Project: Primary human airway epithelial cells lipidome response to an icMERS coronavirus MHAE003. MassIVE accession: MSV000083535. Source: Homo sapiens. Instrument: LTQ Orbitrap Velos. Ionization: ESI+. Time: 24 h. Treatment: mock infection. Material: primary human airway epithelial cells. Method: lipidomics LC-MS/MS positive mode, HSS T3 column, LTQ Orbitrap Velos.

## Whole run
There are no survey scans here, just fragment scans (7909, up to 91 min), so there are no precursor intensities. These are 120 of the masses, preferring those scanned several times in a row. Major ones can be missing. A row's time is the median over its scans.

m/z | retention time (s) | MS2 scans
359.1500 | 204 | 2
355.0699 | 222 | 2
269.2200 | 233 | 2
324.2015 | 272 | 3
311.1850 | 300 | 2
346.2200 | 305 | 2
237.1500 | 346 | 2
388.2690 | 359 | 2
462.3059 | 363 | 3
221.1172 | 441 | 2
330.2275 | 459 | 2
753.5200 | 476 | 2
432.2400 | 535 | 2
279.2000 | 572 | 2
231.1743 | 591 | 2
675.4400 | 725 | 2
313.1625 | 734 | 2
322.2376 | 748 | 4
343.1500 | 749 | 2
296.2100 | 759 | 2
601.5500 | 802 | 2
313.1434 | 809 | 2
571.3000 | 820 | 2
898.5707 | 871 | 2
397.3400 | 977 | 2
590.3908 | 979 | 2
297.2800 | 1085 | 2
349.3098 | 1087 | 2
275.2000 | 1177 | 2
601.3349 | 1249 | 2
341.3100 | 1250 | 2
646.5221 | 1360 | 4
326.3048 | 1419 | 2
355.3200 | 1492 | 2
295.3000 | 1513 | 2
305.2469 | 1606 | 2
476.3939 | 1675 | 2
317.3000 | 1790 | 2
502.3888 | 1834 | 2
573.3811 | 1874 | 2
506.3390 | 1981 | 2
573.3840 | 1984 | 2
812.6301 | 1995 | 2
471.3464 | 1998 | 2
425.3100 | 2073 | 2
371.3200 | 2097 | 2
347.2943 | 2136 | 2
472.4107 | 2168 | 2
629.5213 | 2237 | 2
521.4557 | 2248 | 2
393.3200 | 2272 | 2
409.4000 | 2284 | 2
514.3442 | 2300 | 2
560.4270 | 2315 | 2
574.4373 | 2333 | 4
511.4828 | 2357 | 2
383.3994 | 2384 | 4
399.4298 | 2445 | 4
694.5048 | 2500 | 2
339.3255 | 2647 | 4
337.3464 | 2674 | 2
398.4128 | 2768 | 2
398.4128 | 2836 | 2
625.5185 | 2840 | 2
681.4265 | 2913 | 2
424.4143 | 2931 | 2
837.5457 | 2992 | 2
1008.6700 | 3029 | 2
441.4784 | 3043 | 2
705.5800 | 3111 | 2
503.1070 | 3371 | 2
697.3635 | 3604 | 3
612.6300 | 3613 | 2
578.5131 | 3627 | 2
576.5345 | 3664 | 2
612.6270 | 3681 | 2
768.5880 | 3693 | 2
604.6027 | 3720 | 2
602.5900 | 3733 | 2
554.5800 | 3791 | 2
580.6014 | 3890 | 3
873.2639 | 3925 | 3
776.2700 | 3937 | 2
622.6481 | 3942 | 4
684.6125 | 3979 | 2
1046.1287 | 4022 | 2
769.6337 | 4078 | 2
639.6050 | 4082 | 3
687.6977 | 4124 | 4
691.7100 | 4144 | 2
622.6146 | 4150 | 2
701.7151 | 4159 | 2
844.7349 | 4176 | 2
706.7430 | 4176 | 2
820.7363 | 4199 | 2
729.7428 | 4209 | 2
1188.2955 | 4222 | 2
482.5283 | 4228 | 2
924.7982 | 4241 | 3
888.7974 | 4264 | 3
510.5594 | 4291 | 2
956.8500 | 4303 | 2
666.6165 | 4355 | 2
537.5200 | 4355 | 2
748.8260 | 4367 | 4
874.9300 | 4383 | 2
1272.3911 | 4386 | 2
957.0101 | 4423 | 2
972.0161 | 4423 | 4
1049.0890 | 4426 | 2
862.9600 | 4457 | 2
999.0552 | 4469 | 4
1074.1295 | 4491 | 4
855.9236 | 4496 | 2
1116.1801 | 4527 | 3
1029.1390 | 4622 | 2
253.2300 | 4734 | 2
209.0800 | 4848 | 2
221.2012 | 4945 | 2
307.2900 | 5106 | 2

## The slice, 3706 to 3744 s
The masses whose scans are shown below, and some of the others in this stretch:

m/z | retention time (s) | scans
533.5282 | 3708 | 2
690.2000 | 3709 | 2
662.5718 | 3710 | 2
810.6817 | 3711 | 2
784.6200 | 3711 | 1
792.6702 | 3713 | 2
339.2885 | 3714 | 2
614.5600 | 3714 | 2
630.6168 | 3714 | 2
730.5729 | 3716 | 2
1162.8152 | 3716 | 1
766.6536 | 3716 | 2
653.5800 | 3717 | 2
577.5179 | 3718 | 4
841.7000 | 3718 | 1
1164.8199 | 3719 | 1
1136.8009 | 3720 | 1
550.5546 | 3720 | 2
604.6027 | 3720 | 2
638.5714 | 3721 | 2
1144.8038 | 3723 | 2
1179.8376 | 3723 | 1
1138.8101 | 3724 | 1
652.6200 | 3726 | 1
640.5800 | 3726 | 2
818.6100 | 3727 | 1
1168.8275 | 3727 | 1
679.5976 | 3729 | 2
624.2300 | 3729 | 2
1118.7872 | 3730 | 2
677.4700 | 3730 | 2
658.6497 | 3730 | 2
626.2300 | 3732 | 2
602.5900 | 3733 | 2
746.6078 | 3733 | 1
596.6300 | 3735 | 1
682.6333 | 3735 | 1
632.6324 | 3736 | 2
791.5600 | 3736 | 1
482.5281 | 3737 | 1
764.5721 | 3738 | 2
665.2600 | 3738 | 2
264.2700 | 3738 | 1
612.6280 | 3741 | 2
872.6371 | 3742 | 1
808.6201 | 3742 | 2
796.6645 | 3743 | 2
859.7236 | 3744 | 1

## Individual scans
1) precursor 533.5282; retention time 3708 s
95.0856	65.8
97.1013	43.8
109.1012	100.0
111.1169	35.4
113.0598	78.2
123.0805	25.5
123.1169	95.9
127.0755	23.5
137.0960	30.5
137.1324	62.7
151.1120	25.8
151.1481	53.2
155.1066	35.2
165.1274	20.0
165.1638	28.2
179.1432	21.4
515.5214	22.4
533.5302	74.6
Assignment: C36H69O2+; most likely C36H68O2 as [M+H]+. No structure assigned. (p = 0.89).
Assigned peaks: 95.0856 C7H11+; 97.1013 C7H13+; 109.1012 C8H13+; 111.1169 C8H15+; 113.0598 C6H9O2+; 123.0805 C8H11O+; 123.1169 C9H15+; 127.0755 C7H11O2+; 137.0960 C9H13O+; 137.1324 C10H17+; 151.1120 C10H15O+; 151.1481 C11H19+; 155.1066 C9H15O2+; 165.1274 C11H17O+; 165.1638 C12H21+; 179.1432 C12H19O+; 515.5214 C36H67O+ (H2O lost); 533.5302 C36H69O2+ precursor

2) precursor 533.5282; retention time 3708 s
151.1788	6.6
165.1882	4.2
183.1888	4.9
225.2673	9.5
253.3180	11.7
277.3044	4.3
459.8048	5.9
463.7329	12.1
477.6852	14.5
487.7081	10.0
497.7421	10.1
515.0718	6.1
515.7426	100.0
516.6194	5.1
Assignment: Composition C36H69O2+; not identified further. A better scan would help confirm this. Some main peaks are unassigned, so the spectrum may be mixed.

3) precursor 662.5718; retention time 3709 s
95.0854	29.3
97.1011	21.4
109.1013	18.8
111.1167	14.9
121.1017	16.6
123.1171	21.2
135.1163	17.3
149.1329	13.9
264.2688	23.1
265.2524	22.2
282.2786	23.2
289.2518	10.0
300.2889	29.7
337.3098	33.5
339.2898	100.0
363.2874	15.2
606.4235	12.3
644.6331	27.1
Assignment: Composition C41H76NO5+; not identified further. (p = 1.00). Likely class: Glycerolipids.
Assigned peaks: 95.0854 C7H11+; 97.1011 C7H13+; 109.1013 C8H13+; 111.1167 C8H15+; 121.1017 C9H13+; 123.1171 C9H15+; 135.1163 C10H15+; 149.1329 C11H17+; 264.2688 C18H34N+; 265.2524 C18H33O+; 282.2786 C18H36NO+; 289.2518 C20H33O+; 300.2889 C18H38NO2+; 337.3098 C22H41O2+; 339.2898 C21H39O3+; 363.2874 C23H39O3+

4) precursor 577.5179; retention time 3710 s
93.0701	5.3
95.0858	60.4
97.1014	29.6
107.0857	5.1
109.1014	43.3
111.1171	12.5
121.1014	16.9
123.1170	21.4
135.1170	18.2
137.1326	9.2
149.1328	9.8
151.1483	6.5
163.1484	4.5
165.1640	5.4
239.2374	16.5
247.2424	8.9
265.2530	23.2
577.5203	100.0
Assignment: Composition C37H69O4+; not identified further. (p = 1.00).
Assigned peaks: 93.0701 C7H9+; 95.0858 C7H11+; 97.1014 C7H13+; 107.0857 C8H11+; 109.1014 C8H13+; 111.1171 C8H15+; 121.1014 C9H13+; 123.1170 C9H15+; 135.1170 C10H15+; 137.1326 C10H17+; 149.1328 C11H17+; 151.1483 C11H19+; 163.1484 C12H19+; 165.1640 C12H21+; 239.2374 C16H31O+; 247.2424 C18H31+; 265.2530 C18H33O+; 577.5203 C37H69O4+ precursor

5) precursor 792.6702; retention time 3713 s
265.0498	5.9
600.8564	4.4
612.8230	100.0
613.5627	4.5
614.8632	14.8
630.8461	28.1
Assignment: Composition C48H90NO7+; not identified further. A better scan would help confirm this. Some main peaks are unassigned, so the spectrum may be mixed.

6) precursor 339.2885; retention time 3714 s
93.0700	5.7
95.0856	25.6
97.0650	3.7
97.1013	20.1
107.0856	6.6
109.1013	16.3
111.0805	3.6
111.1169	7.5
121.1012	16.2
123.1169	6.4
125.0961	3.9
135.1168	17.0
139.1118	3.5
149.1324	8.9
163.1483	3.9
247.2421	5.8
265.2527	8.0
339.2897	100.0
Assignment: Composition C21H39O3+; not identified further. (p = 1.00).
Assigned peaks: 93.0700 C7H9+; 95.0856 C7H11+; 97.0650 C6H9O+; 97.1013 C7H13+; 107.0856 C8H11+; 109.1013 C8H13+; 111.0805 C7H11O+; 111.1169 C8H15+; 121.1012 C9H13+; 123.1169 C9H15+; 125.0961 C8H13O+; 135.1168 C10H15+; 139.1118 C9H15O+; 149.1324 C11H17+; 163.1483 C12H19+; 247.2421 C18H31+ (C3H8O3 lost); 265.2527 C18H33O+ (C3H6O2 lost); 339.2897 C21H39O3+ precursor

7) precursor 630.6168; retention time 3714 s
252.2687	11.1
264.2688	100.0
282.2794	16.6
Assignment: The fragments point to ceramide: Cer 18:1;O2/24:1, C42H81NO3, [M+H-H2O]+. Double-bond positions are not determined.
Assigned peaks: 252.2687 C17H34N+; 264.2688 C18H34N+; 282.2794 C18H36NO+

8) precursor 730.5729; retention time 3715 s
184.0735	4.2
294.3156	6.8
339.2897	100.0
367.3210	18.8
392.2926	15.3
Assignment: Composition C41H81NO7P+; not identified further. (p = 0.99). Likely class: Glycerophospholipids.
Assigned peaks: 184.0735 C5H15NO4P+; 294.3156 C20H40N+; 339.2897 C21H39O3+; 367.3210 C23H43O3+

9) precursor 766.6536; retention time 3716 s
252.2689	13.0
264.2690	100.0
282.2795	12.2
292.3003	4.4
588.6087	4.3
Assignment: C46H88NO7+; most likely C46H89NO8 as [M+H-H2O]+. No structure assigned. (p = 0.99).
Assigned peaks: 252.2689 C17H34N+; 264.2690 C18H34N+; 282.2795 C18H36NO+; 292.3003 C20H38N+; 588.6087 C40H78NO+

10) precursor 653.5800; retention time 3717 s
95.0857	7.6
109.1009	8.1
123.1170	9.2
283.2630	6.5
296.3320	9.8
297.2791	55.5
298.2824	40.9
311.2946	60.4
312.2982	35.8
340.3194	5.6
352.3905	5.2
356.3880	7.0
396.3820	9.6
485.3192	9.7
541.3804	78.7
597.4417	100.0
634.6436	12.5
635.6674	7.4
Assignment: Low-mass fragments fit 123.1170 C9H15+, 109.1009 C8H13+, 95.0857 C7H11+. No confident formula. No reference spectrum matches.

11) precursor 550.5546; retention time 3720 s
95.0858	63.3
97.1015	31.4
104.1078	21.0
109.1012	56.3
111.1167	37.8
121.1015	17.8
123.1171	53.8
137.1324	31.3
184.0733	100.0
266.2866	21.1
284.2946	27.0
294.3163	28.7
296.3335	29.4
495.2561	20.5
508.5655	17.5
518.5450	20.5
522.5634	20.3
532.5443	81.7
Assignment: Losses from the precursor: H2O to 532.5443, CO to 522.5634. Low-mass fragments fit 137.1324 C10H17+, 123.1171 C9H15+, 121.1015 C9H13+, 111.1167 C8H15+, 109.1012 C8H13+, 104.1078 C5H14NO+, 97.1015 C7H13+, 95.0858 C7H11+. No confident formula. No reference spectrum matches.

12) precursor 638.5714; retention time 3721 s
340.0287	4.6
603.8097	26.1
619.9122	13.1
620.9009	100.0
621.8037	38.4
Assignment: Composition C39H76NO5+; not identified further. A better scan would help confirm this. Some main peaks are unassigned, so the spectrum may be mixed.

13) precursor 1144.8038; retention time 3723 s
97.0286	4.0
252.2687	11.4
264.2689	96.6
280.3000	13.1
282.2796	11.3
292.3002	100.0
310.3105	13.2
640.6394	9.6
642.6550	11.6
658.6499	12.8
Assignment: Best ion formula, uncertain: C62H114NO17+. (p = 0.76).
Assigned peaks: 97.0286 C5H5O2+; 252.2687 C17H34N+; 264.2689 C18H34N+; 280.3000 C19H38N+; 282.2796 C18H36NO+; 292.3002 C20H38N+; 310.3105 C20H40NO+; 640.6394 C44H82NO+; 642.6550 C44H84NO+; 658.6499 C44H84NO2+

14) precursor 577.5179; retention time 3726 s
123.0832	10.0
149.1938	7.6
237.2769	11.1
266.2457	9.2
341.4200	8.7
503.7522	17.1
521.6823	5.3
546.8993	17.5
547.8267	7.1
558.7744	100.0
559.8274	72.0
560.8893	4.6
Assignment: Composition C37H69O4+; not identified further. A better scan would help confirm this.

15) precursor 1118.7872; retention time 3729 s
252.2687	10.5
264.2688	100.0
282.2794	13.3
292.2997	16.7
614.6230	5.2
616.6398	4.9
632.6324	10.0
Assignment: [M+H-H2O]+ of C60H113NO18; a weak lead is CCCCCCCCCCCCCC=CC(O)C(COC1OC(CO)C(OC2OC(CO)C(OC3OC(CO)C(O)C(O)C3O)C(O)C2O)C(O)C1O)NC(=O)CCCCCCCCCCCCCCCCCCCCCCC or something close to it. (p = 0.53). Likely class: Sphingolipids.
Candidates for C60H113NO18 [M+H-H2O]+, with the chance of each: CCCCCCCCCCCCCC=CC(O)C(COC1OC(CO)C(OC2OC(CO)C(OC3OC(CO)C(O)C(O)C3O)C(O)C2O)C(O)C1O)NC(=O)CCCCCCCCCCCCCCCCCCCCCCC (25%); CCCCCCCCCCCCCC=CC(O)C(COC1OC(CO)C(O)C(OC2OC(CO)C(O)C(O)C2O)C1OC1OC(CO)C(O)C(O)C1O)NC(=O)CCCCCCCCCCCCCCCCCCCCCCC (7%); CCCCCCCCCCCCCC=CC(O)C(COC1OC(COC2OC(CO)C(OC3OC(CO)C(O)C(O)C3O)C(O)C2O)C(O)C(O)C1O)NC(=O)CCCCCCCCCCCCCCCCCCCCCCC (6%); iGb3Cer d18:1/24:0, CCCCCCCCCCCCCC=CC(O)C(COC1OC(CO)C(OC2OC(CO)C(O)C(OC3OC(CO)C(O)C(O)C3O)C2O)C(O)C1O)NC(=O)CCCCCCCCCCCCCCCCCCCCCCC (6%); not listed (56%)
Assigned peaks: 252.2687 C17H34N+; 264.2688 C18H34N+; 282.2794 C18H36NO+; 292.2997 C20H38N+; 616.6398 C42H82NO+; 632.6324 C42H82NO2+

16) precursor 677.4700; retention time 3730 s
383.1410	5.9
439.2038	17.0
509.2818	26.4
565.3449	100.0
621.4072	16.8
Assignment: Best ion formula, uncertain: C43H66O4P+. (p = 0.52).
Assigned peaks: 383.1410 C22H24O4P+; 439.2038 C26H32O4P+; 509.2818 C31H42O4P+; 565.3449 C35H50O4P+; 621.4072 C39H58O4P+ (C4H8 lost)

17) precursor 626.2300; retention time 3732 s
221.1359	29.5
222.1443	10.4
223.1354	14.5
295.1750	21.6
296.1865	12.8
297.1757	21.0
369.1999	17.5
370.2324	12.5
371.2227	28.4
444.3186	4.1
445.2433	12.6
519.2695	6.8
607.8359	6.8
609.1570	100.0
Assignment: Likely siloxane background ion. A better scan would help confirm this. (p = 0.93)

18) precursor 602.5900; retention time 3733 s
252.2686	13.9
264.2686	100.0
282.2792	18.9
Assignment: Candidate ion formulas, none certain: C40H76NO2+, score 0.76. Under C40H76NO2+: fragments: 282.2792 C18H36NO+, 264.2686 C18H34N+, 252.2686 C17H34N+. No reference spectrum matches.

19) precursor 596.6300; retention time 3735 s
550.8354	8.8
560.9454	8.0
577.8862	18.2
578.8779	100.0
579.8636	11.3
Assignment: Best ion formula, uncertain: C39H82NO2+. A better scan would help confirm this.

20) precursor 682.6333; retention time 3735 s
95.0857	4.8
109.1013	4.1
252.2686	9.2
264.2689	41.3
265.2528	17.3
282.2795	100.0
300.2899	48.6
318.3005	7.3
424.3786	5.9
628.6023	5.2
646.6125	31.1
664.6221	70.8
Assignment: Tentatively the lipid Cer 42:1;O4 (C42H83NO5, [M+H]+). (p = 0.55).
Assigned peaks: 95.0857 C7H11+; 109.1013 C8H13+; 252.2686 C17H34N+; 264.2689 C18H34N+; 265.2528 C18H33O+; 282.2795 C18H36NO+; 300.2899 C18H38NO2+; 318.3005 C18H40NO3+; 424.3786 C26H50NO3+; 628.6023 C42H78NO2+ (3 H2O lost); 646.6125 C42H80NO3+ (2 H2O lost); 664.6221 C42H82NO4+ (H2O lost)

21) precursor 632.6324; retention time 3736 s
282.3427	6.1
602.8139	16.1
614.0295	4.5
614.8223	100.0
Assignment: Composition C42H82NO2+; not identified further. A better scan would help confirm this. Some main peaks are unassigned, so the spectrum may be mixed.

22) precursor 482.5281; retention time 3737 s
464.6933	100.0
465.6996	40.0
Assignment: Composition C32H68NO+; not identified further. A better scan would help confirm this.

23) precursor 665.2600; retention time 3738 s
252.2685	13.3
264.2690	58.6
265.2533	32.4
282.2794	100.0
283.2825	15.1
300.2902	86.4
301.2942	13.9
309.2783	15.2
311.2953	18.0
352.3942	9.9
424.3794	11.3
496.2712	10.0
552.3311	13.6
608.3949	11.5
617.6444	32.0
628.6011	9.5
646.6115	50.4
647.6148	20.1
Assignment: No confident formula. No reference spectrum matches.

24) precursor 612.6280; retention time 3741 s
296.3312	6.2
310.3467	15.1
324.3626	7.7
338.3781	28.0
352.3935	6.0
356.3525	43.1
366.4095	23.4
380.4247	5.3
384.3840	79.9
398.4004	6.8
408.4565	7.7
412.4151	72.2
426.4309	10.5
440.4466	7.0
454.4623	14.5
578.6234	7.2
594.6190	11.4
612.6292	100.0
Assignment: Best ion formula, uncertain: C39H82NO3+. (p = 0.77).
Assigned peaks: 296.3312 C20H42N+; 310.3467 C21H44N+; 324.3626 C22H46N+; 338.3781 C23H48N+; 352.3935 C24H50N+; 356.3525 C22H46NO2+; 366.4095 C25H52N+; 380.4247 C26H54N+; 384.3840 C24H50NO2+; 398.4004 C25H52NO2+; 408.4565 C28H58N+; 412.4151 C26H54NO2+; 426.4309 C27H56NO2+; 440.4466 C28H58NO2+; 454.4623 C29H60NO2+; 594.6190 C39H80NO2+ (H2O lost); 612.6292 C39H82NO3+ precursor

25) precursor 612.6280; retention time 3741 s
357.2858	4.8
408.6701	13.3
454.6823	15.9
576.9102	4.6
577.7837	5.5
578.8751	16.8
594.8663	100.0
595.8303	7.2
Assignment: Best ion formula, uncertain: C39H82NO3+. A better scan would help confirm this. Some main peaks are unassigned, so the spectrum may be mixed.

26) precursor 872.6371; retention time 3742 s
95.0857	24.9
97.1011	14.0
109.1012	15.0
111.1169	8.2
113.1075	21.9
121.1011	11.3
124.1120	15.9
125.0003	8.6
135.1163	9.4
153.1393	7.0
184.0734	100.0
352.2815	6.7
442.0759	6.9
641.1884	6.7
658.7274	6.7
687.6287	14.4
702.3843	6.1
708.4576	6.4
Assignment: C48H91NO10P+; most likely C48H90NO10P as [M+H]+. No structure assigned. (p = 0.91). Likely class: Glycerophospholipids.
Assigned peaks: 95.0857 C7H11+; 97.1011 C7H13+; 109.1012 C8H13+; 111.1169 C8H15+; 121.1011 C9H13+; 124.1120 C8H14N+; 125.0003 C2H6O4P+; 135.1163 C10H15+; 184.0734 C5H15NO4P+; 687.6287 C45H83O4+

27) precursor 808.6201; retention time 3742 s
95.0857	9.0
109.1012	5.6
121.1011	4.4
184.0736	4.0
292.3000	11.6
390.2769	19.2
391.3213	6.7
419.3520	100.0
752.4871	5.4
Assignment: Best ion formula, uncertain: C47H87NO7P+. (p = 0.83). Likely class: Glycerophospholipids.
Assigned peaks: 95.0857 C7H11+; 109.1012 C8H13+; 121.1011 C9H13+; 184.0736 C5H15NO4P+; 292.3000 C20H38N+; 391.3213 C25H43O3+; 419.3520 C27H47O3+

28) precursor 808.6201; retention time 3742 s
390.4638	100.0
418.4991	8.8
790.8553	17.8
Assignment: Best ion formula, uncertain: C47H87NO7P+. A better scan would help confirm this. Some main peaks are unassigned, so the spectrum may be mixed.

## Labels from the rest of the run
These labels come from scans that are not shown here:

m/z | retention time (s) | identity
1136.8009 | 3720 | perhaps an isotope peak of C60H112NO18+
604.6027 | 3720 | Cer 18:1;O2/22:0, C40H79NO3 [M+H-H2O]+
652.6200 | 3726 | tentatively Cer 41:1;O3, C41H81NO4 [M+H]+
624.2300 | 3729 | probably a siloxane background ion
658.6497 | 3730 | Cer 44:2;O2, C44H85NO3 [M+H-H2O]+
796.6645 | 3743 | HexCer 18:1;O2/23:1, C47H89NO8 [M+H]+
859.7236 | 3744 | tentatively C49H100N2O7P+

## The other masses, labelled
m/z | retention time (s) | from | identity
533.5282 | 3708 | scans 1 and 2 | probably C36H68O2 [M+H]+
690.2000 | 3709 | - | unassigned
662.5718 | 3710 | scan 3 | C41H76NO5+
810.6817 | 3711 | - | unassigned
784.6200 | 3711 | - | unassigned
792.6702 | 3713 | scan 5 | probably C48H90NO7+ (the spectrum may be mixed)
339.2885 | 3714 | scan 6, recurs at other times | C21H39O3+ (perhaps background, or a peak's tail)
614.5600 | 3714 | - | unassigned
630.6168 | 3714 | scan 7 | Cer 18:1;O2/24:1, C42H81NO3 [M+H-H2O]+
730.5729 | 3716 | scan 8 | C41H81NO7P+
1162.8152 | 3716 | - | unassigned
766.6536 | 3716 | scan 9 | probably C46H89NO8 [M+H-H2O]+
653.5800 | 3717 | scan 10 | unassigned
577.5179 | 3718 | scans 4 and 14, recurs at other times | C37H69O4+ (perhaps background, or a peak's tail)
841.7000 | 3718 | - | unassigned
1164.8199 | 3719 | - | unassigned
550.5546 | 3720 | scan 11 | unassigned
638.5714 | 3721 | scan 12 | probably C39H76NO5+ (the spectrum may be mixed)
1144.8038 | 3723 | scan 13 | tentatively C62H114NO17+
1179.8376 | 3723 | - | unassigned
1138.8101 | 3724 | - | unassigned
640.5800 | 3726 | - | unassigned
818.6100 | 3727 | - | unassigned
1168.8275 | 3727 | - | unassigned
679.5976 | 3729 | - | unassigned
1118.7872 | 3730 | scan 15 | tentatively CCCCCCCCCCCCCC=CC(O)C(COC1OC(CO)C(OC2OC(CO)C(OC3OC(CO)C(O)C(O)C3O)C(O)C2O)C(O)C1O)NC(=O)CCCCCCCCCCCCCCCCCCCCCCC or an isomer, C60H113NO18 [M+H-H2O]+
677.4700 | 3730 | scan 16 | tentatively C43H66O4P+
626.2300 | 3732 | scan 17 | probably a siloxane background ion
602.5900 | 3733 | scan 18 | unassigned
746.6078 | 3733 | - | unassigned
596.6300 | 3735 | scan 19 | tentatively C39H82NO2+
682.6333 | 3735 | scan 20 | tentatively Cer 42:1;O4, C42H83NO5 [M+H]+
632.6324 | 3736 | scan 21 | probably C42H82NO2+ (the spectrum may be mixed)
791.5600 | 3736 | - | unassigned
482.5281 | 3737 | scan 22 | probably C32H68NO+
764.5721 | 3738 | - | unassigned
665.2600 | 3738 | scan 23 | unassigned
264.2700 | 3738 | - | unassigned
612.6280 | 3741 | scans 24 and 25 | tentatively C39H82NO3+
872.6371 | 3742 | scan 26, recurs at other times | probably C48H90NO10P [M+H]+ (perhaps background, or a peak's tail)
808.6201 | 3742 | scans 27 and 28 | tentatively C47H87NO7P+